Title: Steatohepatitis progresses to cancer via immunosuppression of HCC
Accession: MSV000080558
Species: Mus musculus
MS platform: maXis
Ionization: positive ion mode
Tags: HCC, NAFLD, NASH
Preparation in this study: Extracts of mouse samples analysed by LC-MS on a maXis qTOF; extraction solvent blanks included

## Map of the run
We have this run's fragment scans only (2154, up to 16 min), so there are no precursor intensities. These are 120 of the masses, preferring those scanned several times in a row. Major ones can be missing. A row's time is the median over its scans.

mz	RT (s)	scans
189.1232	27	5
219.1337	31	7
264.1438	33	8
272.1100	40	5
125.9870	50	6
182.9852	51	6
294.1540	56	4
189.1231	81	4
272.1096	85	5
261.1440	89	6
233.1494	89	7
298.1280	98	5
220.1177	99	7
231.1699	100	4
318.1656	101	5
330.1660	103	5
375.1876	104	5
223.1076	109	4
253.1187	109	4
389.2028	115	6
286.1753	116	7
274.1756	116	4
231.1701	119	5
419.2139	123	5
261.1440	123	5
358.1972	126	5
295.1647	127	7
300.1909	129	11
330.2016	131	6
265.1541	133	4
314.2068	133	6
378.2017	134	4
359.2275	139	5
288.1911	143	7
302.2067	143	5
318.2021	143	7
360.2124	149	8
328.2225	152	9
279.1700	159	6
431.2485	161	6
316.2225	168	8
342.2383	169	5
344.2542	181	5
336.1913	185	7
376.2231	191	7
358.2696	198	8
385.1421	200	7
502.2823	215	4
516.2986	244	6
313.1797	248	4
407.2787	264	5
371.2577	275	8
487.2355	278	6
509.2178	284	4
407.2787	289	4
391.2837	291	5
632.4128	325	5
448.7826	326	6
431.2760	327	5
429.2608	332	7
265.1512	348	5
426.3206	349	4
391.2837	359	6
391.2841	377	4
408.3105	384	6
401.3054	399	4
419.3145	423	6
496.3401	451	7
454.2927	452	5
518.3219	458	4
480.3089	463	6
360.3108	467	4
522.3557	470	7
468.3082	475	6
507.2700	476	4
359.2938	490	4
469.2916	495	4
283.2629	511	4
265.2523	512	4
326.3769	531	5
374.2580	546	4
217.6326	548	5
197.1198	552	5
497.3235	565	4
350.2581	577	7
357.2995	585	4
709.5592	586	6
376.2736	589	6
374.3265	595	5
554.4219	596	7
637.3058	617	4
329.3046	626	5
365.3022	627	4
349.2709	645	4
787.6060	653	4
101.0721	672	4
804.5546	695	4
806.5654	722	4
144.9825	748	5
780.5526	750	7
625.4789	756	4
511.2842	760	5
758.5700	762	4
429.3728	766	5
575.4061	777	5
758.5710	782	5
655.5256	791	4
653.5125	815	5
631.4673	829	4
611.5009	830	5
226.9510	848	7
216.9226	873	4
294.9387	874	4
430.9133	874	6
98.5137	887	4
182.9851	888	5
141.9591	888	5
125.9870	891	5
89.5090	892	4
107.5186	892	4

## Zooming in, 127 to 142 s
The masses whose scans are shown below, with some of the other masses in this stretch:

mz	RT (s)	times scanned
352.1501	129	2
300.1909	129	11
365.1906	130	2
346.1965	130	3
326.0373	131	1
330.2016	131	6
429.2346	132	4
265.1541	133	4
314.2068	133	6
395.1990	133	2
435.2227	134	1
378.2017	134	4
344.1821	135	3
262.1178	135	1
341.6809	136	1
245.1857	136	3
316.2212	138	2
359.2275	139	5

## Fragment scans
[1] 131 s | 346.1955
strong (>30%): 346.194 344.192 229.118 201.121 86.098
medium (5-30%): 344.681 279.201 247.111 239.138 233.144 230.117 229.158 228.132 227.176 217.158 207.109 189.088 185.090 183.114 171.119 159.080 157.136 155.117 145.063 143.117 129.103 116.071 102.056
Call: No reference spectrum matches. No formula scored well. Neutral losses: C8H13NO5 to 143.117. By mass alone: 129.103 C6H13N2O+, 116.071 C5H10NO2+, 102.056 C4H8NO2+.

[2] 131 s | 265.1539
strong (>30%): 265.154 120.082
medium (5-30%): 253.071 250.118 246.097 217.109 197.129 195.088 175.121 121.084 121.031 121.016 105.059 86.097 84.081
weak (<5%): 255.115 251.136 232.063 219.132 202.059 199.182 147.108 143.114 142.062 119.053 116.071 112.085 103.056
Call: C14H21N2O3+; most likely C14H20N2O3 as [M+H]+. No structure assigned. Estimated probability 0.87. Class: Carboxylic acids and derivatives.
Assigned peaks: 265.154 C14H21N2O3+ precursor; 197.129 C10H17N2O2+ loss of C4H4O; 120.082 C8H10N+ loss of C6H11NO3; 86.097 C5H12N+ loss of C9H9NO3; 84.081 C5H10N+ loss of C9H11NO3
Structure candidates for C14H20N2O3 [M+H]+, most likely first: Phenylalanylvaline, CC(C)C(NC(=O)C(N)Cc1ccccc1)C(=O)O, p=15%; not listed, p=85%

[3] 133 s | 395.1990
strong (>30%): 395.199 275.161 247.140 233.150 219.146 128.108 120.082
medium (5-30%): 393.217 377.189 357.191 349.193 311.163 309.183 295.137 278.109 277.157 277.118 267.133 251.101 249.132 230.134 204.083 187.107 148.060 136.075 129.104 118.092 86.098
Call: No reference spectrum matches. No formula scored well. Neutral losses: H2O to 377.189. By mass alone: 128.108 C7H14NO+.

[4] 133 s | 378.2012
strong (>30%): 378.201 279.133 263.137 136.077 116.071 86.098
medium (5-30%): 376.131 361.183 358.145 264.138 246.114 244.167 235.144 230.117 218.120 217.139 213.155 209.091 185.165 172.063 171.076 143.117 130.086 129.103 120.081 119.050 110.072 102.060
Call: Ion formula probably C19H28N3O5+. This scan alone may not settle the call. Estimated probability 0.71.
Assigned peaks: 378.201 C19H28N3O5+ precursor; 246.114 C14H16NO3+ loss of C5H12N2O2; 235.144 C13H19N2O2+ loss of C6H9NO3; 185.165 C10H21N2O+ loss of C9H7NO4; 136.077 C8H10NO+; 130.086 C6H12NO2+; 129.103 C6H13N2O+; 120.081 C8H10N+; 119.050 C8H7O+; 116.071 C5H10NO2+; 110.072 C5H8N3+
Structure candidates for C19H27N3O5 [M+H]+, most likely first: Val-Tyr-Pro, CC(C)C(N)C(=O)NC(Cc1ccc(O)cc1)C(=O)N1CCCC1C(=O)O, p=24%; Tyr-Val-Pro, CC(C)C(NC(=O)C(N)Cc1ccc(O)cc1)C(=O)N1CCCC1C(=O)O, p=3%; not listed, p=73%

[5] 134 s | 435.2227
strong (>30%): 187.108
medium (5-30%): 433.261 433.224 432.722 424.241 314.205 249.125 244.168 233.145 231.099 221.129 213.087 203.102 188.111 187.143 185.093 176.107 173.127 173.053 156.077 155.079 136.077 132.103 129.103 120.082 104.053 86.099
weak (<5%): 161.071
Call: Ion formula probably C21H31N4O6+. Estimated probability 0.57.
Assigned peaks: 249.125 C13H17N2O3+ loss of C8H14N2O3; 231.099 C9H15N2O5+; 221.129 C12H17N2O2+; 203.102 C8H15N2O4+; 187.108 C8H15N2O3+; 185.093 C8H13N2O3+; 176.107 C11H14NO+; 161.071 C9H9N2O+; 156.077 C6H10N3O2+; 129.103 C6H13N2O+; 120.082 C8H10N+

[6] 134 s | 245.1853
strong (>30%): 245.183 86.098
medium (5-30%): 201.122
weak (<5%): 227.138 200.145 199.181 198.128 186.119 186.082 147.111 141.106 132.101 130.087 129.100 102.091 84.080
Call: Ion formula C12H25N2O3+; adduct and structure open. This scan alone may not settle the call. Some main peaks are unassigned, so the spectrum may be mixed.

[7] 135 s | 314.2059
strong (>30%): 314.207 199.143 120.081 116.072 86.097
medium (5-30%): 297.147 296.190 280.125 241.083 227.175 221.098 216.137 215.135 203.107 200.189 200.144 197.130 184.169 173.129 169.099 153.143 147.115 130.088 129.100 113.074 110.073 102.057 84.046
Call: Ion formula probably C15H28N3O4+. This scan alone may not settle the call.

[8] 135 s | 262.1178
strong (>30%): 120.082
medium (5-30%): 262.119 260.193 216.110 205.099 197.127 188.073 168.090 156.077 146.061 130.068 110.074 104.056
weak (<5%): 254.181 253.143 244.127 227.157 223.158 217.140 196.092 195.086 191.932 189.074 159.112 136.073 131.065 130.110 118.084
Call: Ion formula probably C13H16N3O3+. Some main peaks are unassigned, so the spectrum may be mixed.

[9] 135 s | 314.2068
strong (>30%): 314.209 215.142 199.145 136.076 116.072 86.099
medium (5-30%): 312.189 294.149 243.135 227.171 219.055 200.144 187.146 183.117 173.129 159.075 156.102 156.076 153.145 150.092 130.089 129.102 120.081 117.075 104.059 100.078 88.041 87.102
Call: Ion formula probably C15H28N3O4+. Estimated probability 0.59. Class: Carboxylic acids and derivatives.
Assigned peaks: 314.209 C15H28N3O4+ precursor; 243.135 C11H19N2O4+ loss of C4H9N; 215.142 C13H17N3+•; 200.144 C14H18N+; 199.145 C10H19N2O2+ loss of C5H9NO2; 183.117 C14H15+; 173.129 C8H17N2O2+ loss of C7H11NO2; 156.102 C8H14NO2+ loss of C7H14N2O2; 150.092 C9H12NO+ loss of C6H16N2O3; 136.076 C8H10NO+ loss of C7H18N2O3; 129.102 C6H13N2O+ loss of C9H15NO3; 120.081 C8H10N+ loss of C7H18N2O4; 116.072 C5H10NO2+ loss of C10H18N2O2

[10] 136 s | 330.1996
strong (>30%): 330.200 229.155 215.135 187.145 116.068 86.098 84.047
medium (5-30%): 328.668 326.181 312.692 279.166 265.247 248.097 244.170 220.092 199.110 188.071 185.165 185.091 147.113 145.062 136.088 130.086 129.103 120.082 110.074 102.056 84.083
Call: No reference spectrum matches. No formula scored well. By mass alone: 147.113 C6H15N2O2+, 136.088 C7H10N3+, 129.103 C6H13N2O+, 120.082 C8H10N+. Possible markers: 120.082 (phenylalanine immonium).

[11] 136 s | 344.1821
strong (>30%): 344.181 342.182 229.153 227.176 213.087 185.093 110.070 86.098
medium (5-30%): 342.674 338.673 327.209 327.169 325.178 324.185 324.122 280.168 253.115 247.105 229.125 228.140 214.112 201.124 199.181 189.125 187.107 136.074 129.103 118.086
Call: Ion formula probably C15H26N3O6+. This scan alone may not settle the call.

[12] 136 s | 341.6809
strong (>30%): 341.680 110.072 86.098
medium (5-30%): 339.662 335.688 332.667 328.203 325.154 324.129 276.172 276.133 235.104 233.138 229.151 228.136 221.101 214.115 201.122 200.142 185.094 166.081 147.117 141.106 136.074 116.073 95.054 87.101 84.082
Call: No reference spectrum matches. No formula scored well. By mass alone: 110.072 C5H8N3+. Possible markers: 110.072 (histidine immonium).

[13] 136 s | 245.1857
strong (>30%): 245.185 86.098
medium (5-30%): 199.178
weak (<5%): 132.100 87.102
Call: Ion formula C12H25N2O3+; adduct and structure open. This scan alone may not settle the call.

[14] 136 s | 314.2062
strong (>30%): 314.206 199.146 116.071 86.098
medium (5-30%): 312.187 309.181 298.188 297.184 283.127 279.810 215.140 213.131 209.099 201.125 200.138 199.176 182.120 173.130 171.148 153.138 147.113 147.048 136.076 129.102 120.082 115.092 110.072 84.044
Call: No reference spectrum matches. No formula scored well. By mass alone: 147.113 C6H15N2O2+, 116.071 C5H10NO2+, 84.044 C4H6NO+.

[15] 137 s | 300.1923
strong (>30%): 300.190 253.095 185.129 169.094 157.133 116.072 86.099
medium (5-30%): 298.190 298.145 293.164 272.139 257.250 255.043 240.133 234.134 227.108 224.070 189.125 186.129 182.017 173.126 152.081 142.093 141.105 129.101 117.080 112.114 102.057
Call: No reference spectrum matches. No formula scored well. By mass alone: 116.072 C5H10NO2+.

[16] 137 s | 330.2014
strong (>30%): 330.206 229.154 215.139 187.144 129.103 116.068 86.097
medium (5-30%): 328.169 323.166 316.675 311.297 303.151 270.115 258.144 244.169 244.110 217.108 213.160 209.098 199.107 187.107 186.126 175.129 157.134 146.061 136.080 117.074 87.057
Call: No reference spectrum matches. No formula scored well. By mass alone: 157.134 C8H17N2O+, 129.103 C6H13N2O+, 86.097 C5H12N+. Possible markers: 86.097 (leucine or isoleucine immonium).

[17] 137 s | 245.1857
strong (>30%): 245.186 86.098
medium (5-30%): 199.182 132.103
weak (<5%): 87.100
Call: Ion formula C12H25N2O3+; adduct and structure open. This scan alone may not settle the call. Some main peaks are unassigned, so the spectrum may be mixed.

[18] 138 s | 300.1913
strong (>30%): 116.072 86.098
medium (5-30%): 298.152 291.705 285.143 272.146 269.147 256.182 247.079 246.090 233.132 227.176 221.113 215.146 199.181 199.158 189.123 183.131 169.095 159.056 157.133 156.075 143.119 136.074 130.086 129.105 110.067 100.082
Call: C14H26N3O4+; most likely C14H25N3O4 as [M+H]+. No structure assigned. Some main peaks are unassigned, so the spectrum may be mixed.

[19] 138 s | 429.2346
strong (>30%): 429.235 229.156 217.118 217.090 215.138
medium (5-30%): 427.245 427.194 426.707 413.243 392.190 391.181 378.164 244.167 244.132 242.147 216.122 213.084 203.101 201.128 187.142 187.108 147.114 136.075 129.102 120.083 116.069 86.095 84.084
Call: Ion formula C19H33N4O7+; adduct and structure open. This scan alone may not settle the call.

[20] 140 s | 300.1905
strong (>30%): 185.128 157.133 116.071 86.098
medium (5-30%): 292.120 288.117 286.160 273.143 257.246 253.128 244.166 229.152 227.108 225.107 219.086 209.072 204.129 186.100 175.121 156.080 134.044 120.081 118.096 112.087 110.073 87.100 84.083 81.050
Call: C14H26N3O4+; most likely C14H25N3O4 as [M+H]+. No structure assigned. This scan alone may not settle the call. Estimated probability 0.75.
Assigned peaks: 244.166 C11H22N3O3+ loss of C3H4O; 185.128 C9H17N2O2+ loss of C5H9NO2; 157.133 C8H17N2O+ loss of C6H9NO3; 120.081 C8H10N+ loss of C6H16N2O4; 116.071 C5H10NO2+ loss of C9H16N2O2; 112.087 C5H10N3+ loss of C9H16O4
Structure candidates for C14H25N3O4 [M+H]+, most likely first: Leu-Ala-Pro, CC(C)CC(N)C(=O)NC(C)C(=O)N1CCCC1C(=O)O, p=12%; Ala-Ile-Pro, CCC(C)C(NC(=O)C(C)N)C(=O)N1CCCC1C(=O)O, p=5%; Ile-Ala-Pro, CCC(C)C(N)C(=O)NC(C)C(=O)N1CCCC1C(=O)O, p=5%; Ala-Leu-Pro, CC(C)CC(NC(=O)C(C)N)C(=O)N1CCCC1C(=O)O, p=3%; not listed, p=75%

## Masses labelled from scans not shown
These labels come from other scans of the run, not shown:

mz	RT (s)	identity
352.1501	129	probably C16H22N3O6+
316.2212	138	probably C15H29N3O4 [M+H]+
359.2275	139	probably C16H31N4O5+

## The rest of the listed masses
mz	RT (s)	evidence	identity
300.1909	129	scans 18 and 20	probably C14H25N3O4 [M+H]+ (the spectrum may be mixed)
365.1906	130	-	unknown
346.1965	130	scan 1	unknown
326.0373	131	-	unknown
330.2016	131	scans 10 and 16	unknown
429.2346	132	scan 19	probably C19H33N4O7+
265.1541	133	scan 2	probably C14H20N2O3 [M+H]+
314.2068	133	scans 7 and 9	tentatively C15H28N3O4+
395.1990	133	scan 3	unknown
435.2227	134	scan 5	tentatively C21H31N4O6+
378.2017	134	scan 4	tentatively C19H28N3O5+
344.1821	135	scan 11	tentatively C15H26N3O6+
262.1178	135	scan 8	tentatively C13H16N3O3+ (the spectrum may be mixed)
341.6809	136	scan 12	unknown
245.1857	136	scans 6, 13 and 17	probably C12H25N2O3+ (the spectrum may be mixed)